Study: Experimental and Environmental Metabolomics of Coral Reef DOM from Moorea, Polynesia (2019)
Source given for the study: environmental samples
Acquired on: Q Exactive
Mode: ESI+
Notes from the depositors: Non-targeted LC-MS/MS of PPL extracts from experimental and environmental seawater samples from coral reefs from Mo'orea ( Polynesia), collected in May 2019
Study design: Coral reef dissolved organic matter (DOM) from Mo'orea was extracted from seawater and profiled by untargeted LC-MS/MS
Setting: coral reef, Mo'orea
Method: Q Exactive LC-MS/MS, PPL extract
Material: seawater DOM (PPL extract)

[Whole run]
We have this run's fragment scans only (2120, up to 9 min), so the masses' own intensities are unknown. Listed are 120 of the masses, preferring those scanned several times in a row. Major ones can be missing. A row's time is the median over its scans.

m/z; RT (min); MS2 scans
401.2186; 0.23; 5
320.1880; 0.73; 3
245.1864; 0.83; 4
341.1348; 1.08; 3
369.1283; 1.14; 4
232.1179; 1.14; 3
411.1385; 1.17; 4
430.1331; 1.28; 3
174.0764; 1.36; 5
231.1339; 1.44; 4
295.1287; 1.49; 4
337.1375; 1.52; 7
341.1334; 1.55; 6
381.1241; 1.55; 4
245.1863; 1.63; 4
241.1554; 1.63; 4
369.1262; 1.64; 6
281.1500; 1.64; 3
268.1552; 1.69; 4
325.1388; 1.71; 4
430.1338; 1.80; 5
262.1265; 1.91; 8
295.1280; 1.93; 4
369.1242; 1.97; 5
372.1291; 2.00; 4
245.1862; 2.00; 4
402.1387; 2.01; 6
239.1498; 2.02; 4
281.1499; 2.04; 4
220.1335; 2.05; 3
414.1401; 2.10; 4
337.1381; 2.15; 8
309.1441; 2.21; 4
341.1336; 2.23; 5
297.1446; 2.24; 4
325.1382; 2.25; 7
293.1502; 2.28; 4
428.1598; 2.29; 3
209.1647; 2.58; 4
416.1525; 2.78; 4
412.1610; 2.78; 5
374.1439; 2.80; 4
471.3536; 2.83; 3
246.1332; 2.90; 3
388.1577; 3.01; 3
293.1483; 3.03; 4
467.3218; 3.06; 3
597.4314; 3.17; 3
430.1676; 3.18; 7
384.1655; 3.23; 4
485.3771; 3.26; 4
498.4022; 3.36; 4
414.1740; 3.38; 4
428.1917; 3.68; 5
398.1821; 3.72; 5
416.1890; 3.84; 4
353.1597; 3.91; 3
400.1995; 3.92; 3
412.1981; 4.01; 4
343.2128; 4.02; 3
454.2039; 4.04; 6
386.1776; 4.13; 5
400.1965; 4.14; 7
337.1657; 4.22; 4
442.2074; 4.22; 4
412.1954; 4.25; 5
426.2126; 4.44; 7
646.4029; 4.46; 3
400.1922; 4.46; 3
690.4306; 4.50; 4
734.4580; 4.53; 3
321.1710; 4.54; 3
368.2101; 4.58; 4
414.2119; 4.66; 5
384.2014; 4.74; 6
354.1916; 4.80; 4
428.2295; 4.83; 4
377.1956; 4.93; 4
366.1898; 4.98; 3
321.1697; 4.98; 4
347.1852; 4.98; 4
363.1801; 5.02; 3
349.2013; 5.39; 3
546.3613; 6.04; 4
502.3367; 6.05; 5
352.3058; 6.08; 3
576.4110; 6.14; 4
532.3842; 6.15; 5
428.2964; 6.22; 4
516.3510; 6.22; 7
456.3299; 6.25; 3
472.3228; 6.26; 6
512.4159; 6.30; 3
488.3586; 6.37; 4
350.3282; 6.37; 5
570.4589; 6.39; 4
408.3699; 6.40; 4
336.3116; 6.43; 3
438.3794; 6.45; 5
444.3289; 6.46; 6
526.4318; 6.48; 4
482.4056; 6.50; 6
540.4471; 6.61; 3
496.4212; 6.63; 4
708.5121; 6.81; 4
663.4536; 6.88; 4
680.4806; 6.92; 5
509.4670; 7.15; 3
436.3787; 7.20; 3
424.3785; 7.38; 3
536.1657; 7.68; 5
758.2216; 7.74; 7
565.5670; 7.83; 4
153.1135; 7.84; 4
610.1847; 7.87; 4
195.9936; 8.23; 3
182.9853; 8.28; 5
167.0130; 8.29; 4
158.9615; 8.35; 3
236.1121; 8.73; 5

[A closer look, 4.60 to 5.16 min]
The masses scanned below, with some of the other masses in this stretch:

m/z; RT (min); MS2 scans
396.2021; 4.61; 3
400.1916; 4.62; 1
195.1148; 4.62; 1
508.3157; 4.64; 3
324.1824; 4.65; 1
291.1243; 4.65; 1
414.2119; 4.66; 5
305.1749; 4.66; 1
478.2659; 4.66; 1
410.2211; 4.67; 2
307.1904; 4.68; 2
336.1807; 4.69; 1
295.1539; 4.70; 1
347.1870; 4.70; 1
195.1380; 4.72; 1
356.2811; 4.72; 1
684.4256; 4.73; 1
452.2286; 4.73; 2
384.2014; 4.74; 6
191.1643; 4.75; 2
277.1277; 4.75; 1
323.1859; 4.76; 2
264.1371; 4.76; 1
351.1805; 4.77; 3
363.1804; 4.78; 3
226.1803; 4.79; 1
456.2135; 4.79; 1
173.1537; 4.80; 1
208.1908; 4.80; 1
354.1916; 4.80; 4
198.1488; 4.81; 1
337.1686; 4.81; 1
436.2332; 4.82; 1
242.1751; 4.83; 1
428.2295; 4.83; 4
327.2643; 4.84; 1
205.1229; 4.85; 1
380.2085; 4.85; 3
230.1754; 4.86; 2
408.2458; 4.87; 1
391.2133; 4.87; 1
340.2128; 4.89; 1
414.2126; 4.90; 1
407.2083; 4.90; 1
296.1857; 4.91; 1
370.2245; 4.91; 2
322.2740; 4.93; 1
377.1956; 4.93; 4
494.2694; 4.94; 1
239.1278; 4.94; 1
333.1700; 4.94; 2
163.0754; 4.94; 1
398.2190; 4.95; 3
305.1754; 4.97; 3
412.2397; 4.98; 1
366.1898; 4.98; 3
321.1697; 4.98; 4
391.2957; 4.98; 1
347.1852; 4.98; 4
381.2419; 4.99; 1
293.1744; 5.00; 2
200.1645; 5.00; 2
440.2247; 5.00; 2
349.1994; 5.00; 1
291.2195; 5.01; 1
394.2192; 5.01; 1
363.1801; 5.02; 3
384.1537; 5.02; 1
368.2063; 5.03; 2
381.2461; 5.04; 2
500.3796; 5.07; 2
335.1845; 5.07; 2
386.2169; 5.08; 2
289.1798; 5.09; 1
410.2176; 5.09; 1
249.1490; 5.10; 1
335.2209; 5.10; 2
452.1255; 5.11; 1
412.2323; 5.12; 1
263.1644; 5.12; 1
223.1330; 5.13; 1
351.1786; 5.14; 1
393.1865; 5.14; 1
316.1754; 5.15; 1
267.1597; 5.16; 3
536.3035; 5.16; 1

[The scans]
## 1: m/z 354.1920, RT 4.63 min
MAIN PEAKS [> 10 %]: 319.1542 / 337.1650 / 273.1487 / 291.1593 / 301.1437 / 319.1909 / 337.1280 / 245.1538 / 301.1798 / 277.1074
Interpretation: Likely formula C18H24O6 ([M+NH4]+, ion C18H28NO6+).
Peaks: 245.1538 C16H21O2+; 273.1487 C17H21O3+; 277.1074 C15H17O5+; 291.1593 C17H23O4+; 301.1437 C18H21O4+; 319.1542 C18H23O5+; 337.1650 C18H25O6+

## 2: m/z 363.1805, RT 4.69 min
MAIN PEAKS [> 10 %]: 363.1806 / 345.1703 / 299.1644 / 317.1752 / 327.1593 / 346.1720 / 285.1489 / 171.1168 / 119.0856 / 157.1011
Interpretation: The ion is C20H27O6+.
Peaks: 119.0856 C9H11+; 157.1011 C12H13+; 171.1168 C13H15+; 285.1489 C18H21O3+; 299.1644 C19H23O3+; 317.1752 C19H25O4+; 327.1593 C20H23O4+; 345.1703 C20H25O5+; 363.1806 C20H27O6+ (precursor)

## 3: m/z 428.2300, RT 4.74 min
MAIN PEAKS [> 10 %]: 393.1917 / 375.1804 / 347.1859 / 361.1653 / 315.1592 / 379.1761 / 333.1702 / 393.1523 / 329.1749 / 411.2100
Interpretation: Likely formula C21H30O8 ([M+NH4]+, ion C21H34NO8+).
Peaks: 315.1592 C19H23O4+; 329.1749 C20H25O4+; 333.1702 C19H25O5+; 347.1859 C20H27O5+; 361.1653 C20H25O6+; 375.1804 C21H27O6+; 379.1761 C20H27O7+; 393.1917 C21H29O7+

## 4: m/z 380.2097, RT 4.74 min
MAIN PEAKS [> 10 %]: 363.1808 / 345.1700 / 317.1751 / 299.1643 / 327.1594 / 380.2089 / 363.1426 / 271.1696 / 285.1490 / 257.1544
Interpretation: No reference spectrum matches. No formula scored well.

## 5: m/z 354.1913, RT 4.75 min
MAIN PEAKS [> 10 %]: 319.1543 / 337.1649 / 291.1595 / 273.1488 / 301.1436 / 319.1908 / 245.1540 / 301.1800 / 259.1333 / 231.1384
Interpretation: Likely formula C18H24O6 ([M+NH4]+, ion C18H28NO6+).
Peaks: 231.1384 C15H19O2+; 245.1540 C16H21O2+; 259.1333 C16H19O3+; 273.1488 C17H21O3+; 291.1595 C17H23O4+; 301.1436 C18H21O4+; 319.1543 C18H23O5+; 337.1649 C18H25O6+

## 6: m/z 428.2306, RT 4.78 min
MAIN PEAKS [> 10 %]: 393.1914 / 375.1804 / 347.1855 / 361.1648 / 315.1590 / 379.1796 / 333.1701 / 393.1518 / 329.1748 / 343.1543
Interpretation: Likely formula C21H30O8 ([M+NH4]+, ion C21H34NO8+).
Peaks: 315.1590 C19H23O4+; 329.1748 C20H25O4+; 333.1701 C19H25O5+; 343.1543 C20H23O5+; 347.1855 C20H27O5+; 361.1648 C20H25O6+; 375.1804 C21H27O6+; 393.1914 C21H29O7+

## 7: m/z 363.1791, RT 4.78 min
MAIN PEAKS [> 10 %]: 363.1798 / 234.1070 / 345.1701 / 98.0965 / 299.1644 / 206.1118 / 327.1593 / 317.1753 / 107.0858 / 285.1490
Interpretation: Ion formula probably C20H27O6+.
Candidates for C20H26O6 [M+H]+, with the chance of each: Nodosin, C=C1C(=O)C23CC1CC(O)C2C12COC(O)C1C(C)(C)CCC2OC3=O, p=0.20; none of these, p=0.80
Peaks: 107.0858 C8H11+; 285.1490 C18H21O3+; 299.1644 C19H23O3+; 317.1753 C19H25O4+; 327.1593 C20H23O4+; 345.1701 C20H25O5+; 363.1798 C20H27O6+ (precursor)

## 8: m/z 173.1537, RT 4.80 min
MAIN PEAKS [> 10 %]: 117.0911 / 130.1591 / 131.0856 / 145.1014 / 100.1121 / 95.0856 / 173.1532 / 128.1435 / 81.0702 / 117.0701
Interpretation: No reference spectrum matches. No formula scored well. Losses from the precursor: C4H8 to 117.0911. By mass alone: 128.1435 C8H18N+, 117.0911 C6H13O2+, 100.1121 C6H14N+.

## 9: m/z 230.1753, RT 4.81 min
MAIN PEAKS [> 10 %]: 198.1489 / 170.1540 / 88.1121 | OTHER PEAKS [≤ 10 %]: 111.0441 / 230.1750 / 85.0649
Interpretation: Likely formula C12H23NO3 ([M+H]+, ion C12H24NO3+).
Peaks: 85.0649 C5H9O+; 88.1121 C5H14N+; 111.0441 C6H7O2+; 170.1540 C10H20NO+; 198.1489 C11H20NO2+; 230.1750 C12H24NO3+ (precursor)

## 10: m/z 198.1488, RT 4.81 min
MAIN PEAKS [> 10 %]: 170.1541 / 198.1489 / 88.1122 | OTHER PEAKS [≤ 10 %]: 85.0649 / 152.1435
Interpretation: The ion is C11H20NO2+. May be an in-source fragment.
Peaks: 85.0649 C5H9O+; 88.1122 C5H14N+; 152.1435 C10H18N+; 170.1541 C10H20NO+; 198.1489 C11H20NO2+ (precursor)

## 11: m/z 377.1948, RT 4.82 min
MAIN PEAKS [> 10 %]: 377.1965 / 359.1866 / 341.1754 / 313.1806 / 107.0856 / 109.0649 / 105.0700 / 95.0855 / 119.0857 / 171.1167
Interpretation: Likely formula C21H28O6 ([M+H]+, ion C21H29O6+). Likely class: Prenol lipids.
Peaks: 95.0855 C7H11+; 105.0700 C8H9+; 107.0856 C8H11+; 109.0649 C7H9O+; 119.0857 C9H11+; 171.1167 C13H15+; 313.1806 C20H25O3+; 341.1754 C21H25O4+; 359.1866 C21H27O5+; 377.1965 C21H29O6+ (precursor)

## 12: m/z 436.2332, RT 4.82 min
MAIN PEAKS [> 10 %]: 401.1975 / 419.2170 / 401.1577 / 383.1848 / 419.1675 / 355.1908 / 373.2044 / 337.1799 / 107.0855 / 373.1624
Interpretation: Likely formula C23H30O7 ([M+NH4]+, ion C23H34NO7+).
Peaks: 107.0855 C8H11+; 337.1799 C22H25O3+; 355.1908 C22H27O4+; 383.1848 C23H27O5+; 401.1975 C23H29O6+

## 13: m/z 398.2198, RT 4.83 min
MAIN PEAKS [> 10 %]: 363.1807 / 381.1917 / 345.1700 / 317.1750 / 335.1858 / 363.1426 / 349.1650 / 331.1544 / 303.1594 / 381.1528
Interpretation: Likely formula C20H28O7 ([M+NH4]+, ion C20H32NO7+).
Peaks: 303.1594 C18H23O4+; 317.1750 C19H25O4+; 331.1544 C19H23O5+; 335.1858 C19H27O5+; 345.1700 C20H25O5+; 349.1650 C19H25O6+; 363.1807 C20H27O6+; 381.1917 C20H29O7+

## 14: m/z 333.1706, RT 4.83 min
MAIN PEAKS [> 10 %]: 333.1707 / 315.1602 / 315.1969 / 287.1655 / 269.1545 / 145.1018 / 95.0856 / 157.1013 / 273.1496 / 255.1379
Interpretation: The ion is C19H25O5+.
Peaks: 95.0856 C7H11+; 145.1018 C11H13+; 157.1013 C12H13+; 255.1379 C17H19O2+; 269.1545 C18H21O2+; 273.1496 C17H21O3+; 287.1655 C18H23O3+; 315.1602 C19H23O4+; 333.1707 C19H25O5+ (precursor)

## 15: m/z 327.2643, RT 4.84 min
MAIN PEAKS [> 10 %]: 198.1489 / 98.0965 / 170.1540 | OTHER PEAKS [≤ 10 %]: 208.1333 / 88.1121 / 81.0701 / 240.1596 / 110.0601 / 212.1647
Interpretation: Likely formula C18H34N2O3 ([M+H]+, ion C18H35N2O3+).
Peaks: 81.0701 C6H9+; 88.1121 C5H14N+; 98.0965 C6H12N+; 110.0601 C6H8NO+; 170.1540 C10H20NO+; 198.1489 C11H20NO2+; 212.1647 C12H22NO2+; 240.1596 C13H22NO3+

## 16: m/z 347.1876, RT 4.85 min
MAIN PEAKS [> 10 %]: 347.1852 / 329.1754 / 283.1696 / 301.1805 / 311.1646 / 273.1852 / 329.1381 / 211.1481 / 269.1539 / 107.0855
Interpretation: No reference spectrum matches. No formula scored well. By mass alone: 107.0855 C8H11+.

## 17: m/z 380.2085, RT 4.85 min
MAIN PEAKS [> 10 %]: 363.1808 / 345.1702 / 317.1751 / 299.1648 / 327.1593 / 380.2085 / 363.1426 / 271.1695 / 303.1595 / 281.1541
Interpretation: Likely formula C20H26O6 ([M+NH4]+, ion C20H30NO6+).
Peaks: 271.1695 C18H23O2+; 281.1541 C19H21O2+; 299.1648 C19H23O3+; 303.1595 C18H23O4+; 317.1751 C19H25O4+; 327.1593 C20H23O4+; 345.1702 C20H25O5+; 363.1808 C20H27O6+; 380.2085 C20H30NO6+ (precursor)

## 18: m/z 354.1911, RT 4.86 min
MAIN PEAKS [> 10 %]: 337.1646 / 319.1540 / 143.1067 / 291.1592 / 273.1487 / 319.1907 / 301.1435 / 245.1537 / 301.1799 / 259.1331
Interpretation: Likely formula C18H24O6 ([M+NH4]+, ion C18H28NO6+).
Peaks: 143.1067 C8H15O2+; 245.1537 C16H21O2+; 259.1331 C16H19O3+; 273.1487 C17H21O3+; 291.1592 C17H23O4+; 301.1435 C18H21O4+; 319.1540 C18H23O5+; 337.1646 C18H25O6+

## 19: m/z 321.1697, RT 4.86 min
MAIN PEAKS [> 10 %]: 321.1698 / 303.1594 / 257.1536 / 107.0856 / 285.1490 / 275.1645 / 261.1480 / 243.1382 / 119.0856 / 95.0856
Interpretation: The ion is C18H25O5+.
Peaks: 95.0856 C7H11+; 107.0856 C8H11+; 119.0856 C9H11+; 243.1382 C16H19O2+; 257.1536 C17H21O2+; 261.1480 C16H21O3+; 275.1645 C17H23O3+; 285.1490 C18H21O3+; 303.1594 C18H23O4+; 321.1698 C18H25O5+ (precursor)

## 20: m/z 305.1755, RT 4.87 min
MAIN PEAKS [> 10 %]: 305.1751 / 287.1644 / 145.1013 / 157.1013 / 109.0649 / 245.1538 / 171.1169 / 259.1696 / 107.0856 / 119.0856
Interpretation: The ion is C18H25O4+.
Peaks: 107.0856 C8H11+; 109.0649 C7H9O+; 119.0856 C9H11+; 145.1013 C11H13+; 157.1013 C12H13+; 171.1169 C13H15+; 245.1538 C16H21O2+; 259.1696 C17H23O2+; 287.1644 C18H23O3+; 305.1751 C18H25O4+ (precursor)

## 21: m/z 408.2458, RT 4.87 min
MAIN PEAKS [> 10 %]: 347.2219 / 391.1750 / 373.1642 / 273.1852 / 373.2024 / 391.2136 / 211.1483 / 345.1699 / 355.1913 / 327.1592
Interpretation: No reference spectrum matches. No formula scored well.

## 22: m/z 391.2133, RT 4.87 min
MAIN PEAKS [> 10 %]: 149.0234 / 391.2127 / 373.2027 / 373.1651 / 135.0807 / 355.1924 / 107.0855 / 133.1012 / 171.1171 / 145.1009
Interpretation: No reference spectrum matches. Tentative formulas, best first: C22H31O6+, score 0.51; C21H32N2O3P+, score 0.35. Under C22H31O6+: assigned ions: 373.2027 C22H29O5+, 171.1171 C13H15+, 149.0234 C8H5O3+, 145.1009 C11H13+, 135.0807 C9H11O+, 133.1012 C10H13+, 107.0855 C8H11+. Losses from the precursor: H2O to 373.2027, 2 H2O to 355.1924.

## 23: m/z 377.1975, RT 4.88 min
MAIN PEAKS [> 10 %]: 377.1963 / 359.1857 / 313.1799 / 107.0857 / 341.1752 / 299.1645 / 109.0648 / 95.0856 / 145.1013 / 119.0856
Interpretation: Likely formula C21H28O6 ([M+H]+, ion C21H29O6+). A better scan would help confirm this.
Peaks: 95.0856 C7H11+; 107.0857 C8H11+; 109.0648 C7H9O+; 119.0856 C9H11+; 145.1013 C11H13+; 299.1645 C19H23O3+; 313.1799 C20H25O3+; 341.1752 C21H25O4+; 359.1857 C21H27O5+; 377.1963 C21H29O6+ (precursor)

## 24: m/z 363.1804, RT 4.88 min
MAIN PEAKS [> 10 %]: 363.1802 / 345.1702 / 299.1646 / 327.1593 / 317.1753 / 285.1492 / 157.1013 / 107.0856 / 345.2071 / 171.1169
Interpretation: The ion is C20H27O6+.
Peaks: 107.0856 C8H11+; 157.1013 C12H13+; 171.1169 C13H15+; 285.1492 C18H21O3+; 299.1646 C19H23O3+; 317.1753 C19H25O4+; 327.1593 C20H23O4+; 345.1702 C20H25O5+; 363.1802 C20H27O6+ (precursor)

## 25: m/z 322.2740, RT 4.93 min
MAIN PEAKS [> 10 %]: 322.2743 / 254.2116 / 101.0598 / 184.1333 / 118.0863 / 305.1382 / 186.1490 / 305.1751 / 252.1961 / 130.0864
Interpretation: Likely formula C20H35NO2 ([M+H]+, ion C20H36NO2+).
Peaks: 101.0598 C5H9O2+; 118.0863 C5H12NO2+; 130.0864 C6H12NO2+; 184.1333 C10H18NO2+; 186.1490 C10H20NO2+; 252.1961 C15H26NO2+; 254.2116 C15H28NO2+; 322.2743 C20H36NO2+ (precursor)

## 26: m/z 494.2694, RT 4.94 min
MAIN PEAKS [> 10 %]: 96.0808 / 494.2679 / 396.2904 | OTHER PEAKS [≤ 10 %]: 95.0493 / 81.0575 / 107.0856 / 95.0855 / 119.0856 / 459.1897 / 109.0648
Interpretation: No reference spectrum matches. No formula scored well. By mass alone: 96.0808 C6H10N+, 95.0493 C6H7O+.

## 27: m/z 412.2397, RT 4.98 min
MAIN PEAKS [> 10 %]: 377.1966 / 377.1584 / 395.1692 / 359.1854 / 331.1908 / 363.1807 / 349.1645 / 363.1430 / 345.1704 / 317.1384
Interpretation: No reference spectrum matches. No formula scored well.

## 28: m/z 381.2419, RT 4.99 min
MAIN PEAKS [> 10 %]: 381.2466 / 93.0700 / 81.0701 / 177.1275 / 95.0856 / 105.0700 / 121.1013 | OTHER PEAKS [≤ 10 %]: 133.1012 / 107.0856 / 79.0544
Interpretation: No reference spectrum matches. Tentative formulas, best first: C25H33O3+, score 0.83. Under C25H33O3+: fragment formulas: 177.1275 C12H17O+, 133.1012 C10H13+, 121.1013 C9H13+, 107.0856 C8H11+, 105.0700 C8H9+, 95.0856 C7H11+, 93.0700 C7H9+, 81.0701 C6H9+, 79.0544 C6H7+.

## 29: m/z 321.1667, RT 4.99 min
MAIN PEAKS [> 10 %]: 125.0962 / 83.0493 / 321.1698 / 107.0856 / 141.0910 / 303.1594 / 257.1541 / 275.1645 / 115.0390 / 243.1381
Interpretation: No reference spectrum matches. Tentative formulas, best first: C13H25N2O7+, score 0.15. By mass alone: 141.0910 C8H13O2+, 125.0962 C8H13O+, 115.0390 C5H7O3+, 107.0856 C8H11+, 83.0493 C5H7O+.

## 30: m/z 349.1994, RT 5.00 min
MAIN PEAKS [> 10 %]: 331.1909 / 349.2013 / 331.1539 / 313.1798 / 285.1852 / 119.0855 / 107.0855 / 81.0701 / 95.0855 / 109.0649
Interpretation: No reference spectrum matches. No formula scored well. By mass alone: 119.0855 C9H11+, 109.0649 C7H9O+, 107.0855 C8H11+, 95.0855 C7H11+, 81.0701 C6H9+.

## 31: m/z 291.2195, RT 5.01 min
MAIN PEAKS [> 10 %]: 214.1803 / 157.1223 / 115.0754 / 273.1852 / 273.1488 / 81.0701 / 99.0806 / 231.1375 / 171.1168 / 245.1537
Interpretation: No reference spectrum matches. No formula scored well. By mass alone: 99.0806 C6H11O+, 81.0701 C6H9+.

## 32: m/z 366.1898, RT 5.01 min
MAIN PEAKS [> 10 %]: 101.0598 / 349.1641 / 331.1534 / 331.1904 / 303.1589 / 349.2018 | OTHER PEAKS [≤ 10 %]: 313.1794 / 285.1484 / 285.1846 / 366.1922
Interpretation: Likely formula C19H24O6 ([M+NH4]+, ion C19H28NO6+).
Peaks: 101.0598 C5H9O2+; 285.1484 C18H21O3+; 303.1589 C18H23O4+; 331.1534 C19H23O5+; 349.1641 C19H25O6+; 366.1922 C19H28NO6+ (precursor)

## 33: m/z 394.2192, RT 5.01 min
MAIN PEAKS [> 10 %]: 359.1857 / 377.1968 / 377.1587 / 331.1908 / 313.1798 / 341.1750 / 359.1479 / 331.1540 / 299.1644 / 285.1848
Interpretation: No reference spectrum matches. No formula scored well.

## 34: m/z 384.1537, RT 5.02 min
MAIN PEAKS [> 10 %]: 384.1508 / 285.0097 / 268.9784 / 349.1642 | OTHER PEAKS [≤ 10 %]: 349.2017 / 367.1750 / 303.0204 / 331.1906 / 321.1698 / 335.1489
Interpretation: Reads as siloxane background ion.

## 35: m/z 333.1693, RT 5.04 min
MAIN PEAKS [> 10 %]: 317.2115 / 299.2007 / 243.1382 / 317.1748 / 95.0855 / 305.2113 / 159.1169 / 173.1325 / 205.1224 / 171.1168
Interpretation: Ion formula probably C19H25O5+.
Peaks: 95.0855 C7H11+; 159.1169 C12H15+; 171.1168 C13H15+; 173.1325 C13H17+; 205.1224 C13H17O2+; 243.1382 C16H19O2+

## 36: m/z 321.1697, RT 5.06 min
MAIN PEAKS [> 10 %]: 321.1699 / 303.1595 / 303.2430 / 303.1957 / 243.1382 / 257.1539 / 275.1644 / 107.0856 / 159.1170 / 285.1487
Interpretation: Likely formula C18H24O5 ([M+H]+, ion C18H25O5+).
Peaks: 107.0856 C8H11+; 159.1170 C12H15+; 243.1382 C16H19O2+; 257.1539 C17H21O2+; 275.1644 C17H23O3+; 285.1487 C18H21O3+; 303.1595 C18H23O4+; 321.1699 C18H25O5+ (precursor)

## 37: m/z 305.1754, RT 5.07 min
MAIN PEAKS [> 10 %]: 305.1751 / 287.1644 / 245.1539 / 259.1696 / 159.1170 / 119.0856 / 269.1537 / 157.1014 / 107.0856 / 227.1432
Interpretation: Level 3: related to the [M+H]+ ion of parthenolide, C=C1C(=O)OC2C1CCC(C)=CCCC1(C)OC21, with +C3H4O (+56.0262 Da). Likely C18H24O4, observed as [M+H]+. Treat the relationship as a lead only.
Peaks: 107.0856 C8H11+; 119.0856 C9H11+; 157.1014 C12H13+; 159.1170 C12H15+; 227.1432 C16H19O+; 245.1539 C16H21O2+; 259.1696 C17H23O2+; 269.1537 C18H21O2+; 287.1644 C18H23O3+; 305.1751 C18H25O4+ (precursor)

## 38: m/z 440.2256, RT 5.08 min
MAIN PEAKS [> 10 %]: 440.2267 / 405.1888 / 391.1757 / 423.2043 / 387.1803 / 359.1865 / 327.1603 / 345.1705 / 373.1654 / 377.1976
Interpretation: Likely formula C22H30O8 ([M+NH4]+, ion C22H34NO8+).
Peaks: 327.1603 C20H23O4+; 345.1705 C20H25O5+; 359.1865 C21H27O5+; 373.1654 C21H25O6+; 377.1976 C21H29O6+; 387.1803 C22H27O6+; 391.1757 C21H27O7+; 440.2267 C22H34NO8+ (precursor)

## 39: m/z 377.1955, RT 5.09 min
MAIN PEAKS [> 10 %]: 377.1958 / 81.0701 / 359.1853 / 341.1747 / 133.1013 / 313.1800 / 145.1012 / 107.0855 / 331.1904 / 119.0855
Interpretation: The ion is C21H29O6+.
Peaks: 81.0701 C6H9+; 107.0855 C8H11+; 119.0855 C9H11+; 133.1013 C10H13+; 145.1012 C11H13+; 313.1800 C20H25O3+; 331.1904 C20H27O4+; 341.1747 C21H25O4+; 359.1853 C21H27O5+; 377.1958 C21H29O6+ (precursor)

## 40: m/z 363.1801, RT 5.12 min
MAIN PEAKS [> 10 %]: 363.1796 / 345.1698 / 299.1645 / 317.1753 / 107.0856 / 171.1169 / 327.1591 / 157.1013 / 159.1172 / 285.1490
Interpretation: The ion is C20H27O6+.
Peaks: 107.0856 C8H11+; 157.1013 C12H13+; 159.1172 C12H15+; 171.1169 C13H15+; 285.1490 C18H21O3+; 299.1645 C19H23O3+; 317.1753 C19H25O4+; 327.1591 C20H23O4+; 345.1698 C20H25O5+; 363.1796 C20H27O6+ (precursor)

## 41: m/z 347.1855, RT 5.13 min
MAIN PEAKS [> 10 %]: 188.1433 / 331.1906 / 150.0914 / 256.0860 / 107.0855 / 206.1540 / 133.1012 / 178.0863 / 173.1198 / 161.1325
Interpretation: Ion formula probably C20H27O5+.
Peaks: 107.0855 C8H11+; 133.1012 C10H13+; 161.1325 C12H17+

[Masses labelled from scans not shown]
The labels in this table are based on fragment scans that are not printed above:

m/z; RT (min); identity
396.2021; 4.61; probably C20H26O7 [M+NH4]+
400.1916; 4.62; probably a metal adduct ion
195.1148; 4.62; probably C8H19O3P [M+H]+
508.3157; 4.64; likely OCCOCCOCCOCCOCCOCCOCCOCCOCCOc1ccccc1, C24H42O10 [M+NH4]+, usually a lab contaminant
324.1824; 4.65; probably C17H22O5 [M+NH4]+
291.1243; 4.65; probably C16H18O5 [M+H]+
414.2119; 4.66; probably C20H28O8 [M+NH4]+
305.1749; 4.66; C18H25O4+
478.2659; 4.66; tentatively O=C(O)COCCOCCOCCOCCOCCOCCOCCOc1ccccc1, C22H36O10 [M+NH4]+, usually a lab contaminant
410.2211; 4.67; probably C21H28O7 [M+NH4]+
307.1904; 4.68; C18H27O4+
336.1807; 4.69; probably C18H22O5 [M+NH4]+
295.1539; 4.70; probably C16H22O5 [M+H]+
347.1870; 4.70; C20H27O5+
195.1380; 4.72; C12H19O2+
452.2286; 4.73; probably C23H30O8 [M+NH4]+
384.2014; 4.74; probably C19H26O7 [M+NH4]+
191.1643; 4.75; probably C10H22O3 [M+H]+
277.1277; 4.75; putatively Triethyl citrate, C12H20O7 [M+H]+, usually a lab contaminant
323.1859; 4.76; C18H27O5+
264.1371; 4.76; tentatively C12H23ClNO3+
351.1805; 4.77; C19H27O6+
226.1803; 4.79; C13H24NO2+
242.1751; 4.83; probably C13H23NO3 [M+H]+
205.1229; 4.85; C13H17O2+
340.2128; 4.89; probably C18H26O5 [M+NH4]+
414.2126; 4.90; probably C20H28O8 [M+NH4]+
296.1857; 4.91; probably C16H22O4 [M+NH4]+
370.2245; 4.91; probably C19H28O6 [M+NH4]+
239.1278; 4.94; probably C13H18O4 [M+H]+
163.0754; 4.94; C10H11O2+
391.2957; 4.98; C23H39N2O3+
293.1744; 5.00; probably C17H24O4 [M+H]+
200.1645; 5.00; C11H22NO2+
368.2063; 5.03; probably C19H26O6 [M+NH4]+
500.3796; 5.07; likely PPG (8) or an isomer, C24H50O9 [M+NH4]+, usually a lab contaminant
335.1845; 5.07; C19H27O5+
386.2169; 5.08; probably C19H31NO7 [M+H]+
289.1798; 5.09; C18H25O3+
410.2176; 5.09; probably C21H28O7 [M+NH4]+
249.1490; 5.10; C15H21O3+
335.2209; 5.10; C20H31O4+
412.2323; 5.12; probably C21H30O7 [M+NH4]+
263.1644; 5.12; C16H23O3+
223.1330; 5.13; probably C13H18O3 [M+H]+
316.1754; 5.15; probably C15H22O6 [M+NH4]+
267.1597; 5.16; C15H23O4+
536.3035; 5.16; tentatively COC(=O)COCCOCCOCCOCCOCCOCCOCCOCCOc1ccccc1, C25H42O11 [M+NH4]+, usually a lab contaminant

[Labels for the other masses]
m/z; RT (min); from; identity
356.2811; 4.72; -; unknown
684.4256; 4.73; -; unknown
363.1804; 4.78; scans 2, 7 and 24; C20H27O6+
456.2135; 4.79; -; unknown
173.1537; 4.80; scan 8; unknown
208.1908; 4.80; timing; probably [M+NH4]+ of the molecule that gives 191.1643 (C10H22O3)
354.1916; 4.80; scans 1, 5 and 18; probably C18H24O6 [M+NH4]+
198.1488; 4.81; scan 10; C11H20NO2+
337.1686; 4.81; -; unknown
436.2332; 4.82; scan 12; probably C23H30O7 [M+NH4]+
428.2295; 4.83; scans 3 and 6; probably C21H30O8 [M+NH4]+
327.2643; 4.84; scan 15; probably C18H34N2O3 [M+H]+
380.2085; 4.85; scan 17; probably C20H26O6 [M+NH4]+
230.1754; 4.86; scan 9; probably C12H23NO3 [M+H]+
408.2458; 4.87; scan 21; unknown
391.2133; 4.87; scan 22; unknown
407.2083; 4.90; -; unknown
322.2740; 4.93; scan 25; probably C20H35NO2 [M+H]+
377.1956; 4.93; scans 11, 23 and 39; probably C21H28O6 [M+H]+
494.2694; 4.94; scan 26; unknown
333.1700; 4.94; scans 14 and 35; C19H25O5+
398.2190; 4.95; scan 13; probably C20H28O7 [M+NH4]+
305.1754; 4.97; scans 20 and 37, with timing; probably [M+H-H2O]+ of the molecule that gives 340.2128 (C18H26O5)
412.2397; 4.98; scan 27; unknown
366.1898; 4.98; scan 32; probably C19H24O6 [M+NH4]+
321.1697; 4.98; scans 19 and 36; probably C18H24O5 [M+H]+
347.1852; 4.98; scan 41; tentatively C20H27O5+
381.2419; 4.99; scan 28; unknown
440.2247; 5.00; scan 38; probably C22H30O8 [M+NH4]+
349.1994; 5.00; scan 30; unknown
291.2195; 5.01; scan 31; unknown
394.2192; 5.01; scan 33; unknown
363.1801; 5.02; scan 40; C20H27O6+
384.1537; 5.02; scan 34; probably a siloxane background ion
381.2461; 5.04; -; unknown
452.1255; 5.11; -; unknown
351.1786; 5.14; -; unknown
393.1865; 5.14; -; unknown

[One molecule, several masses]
- At 4.75 min, 2 masses probably come from one molecule, C10H22O3: 191.1643 [M+H]+ and 208.1908 [M+NH4]+.
- At 4.89 min, 2 masses probably come from one molecule, C18H26O5: 340.2128 [M+NH4]+ and 305.1754 [M+H-H2O]+.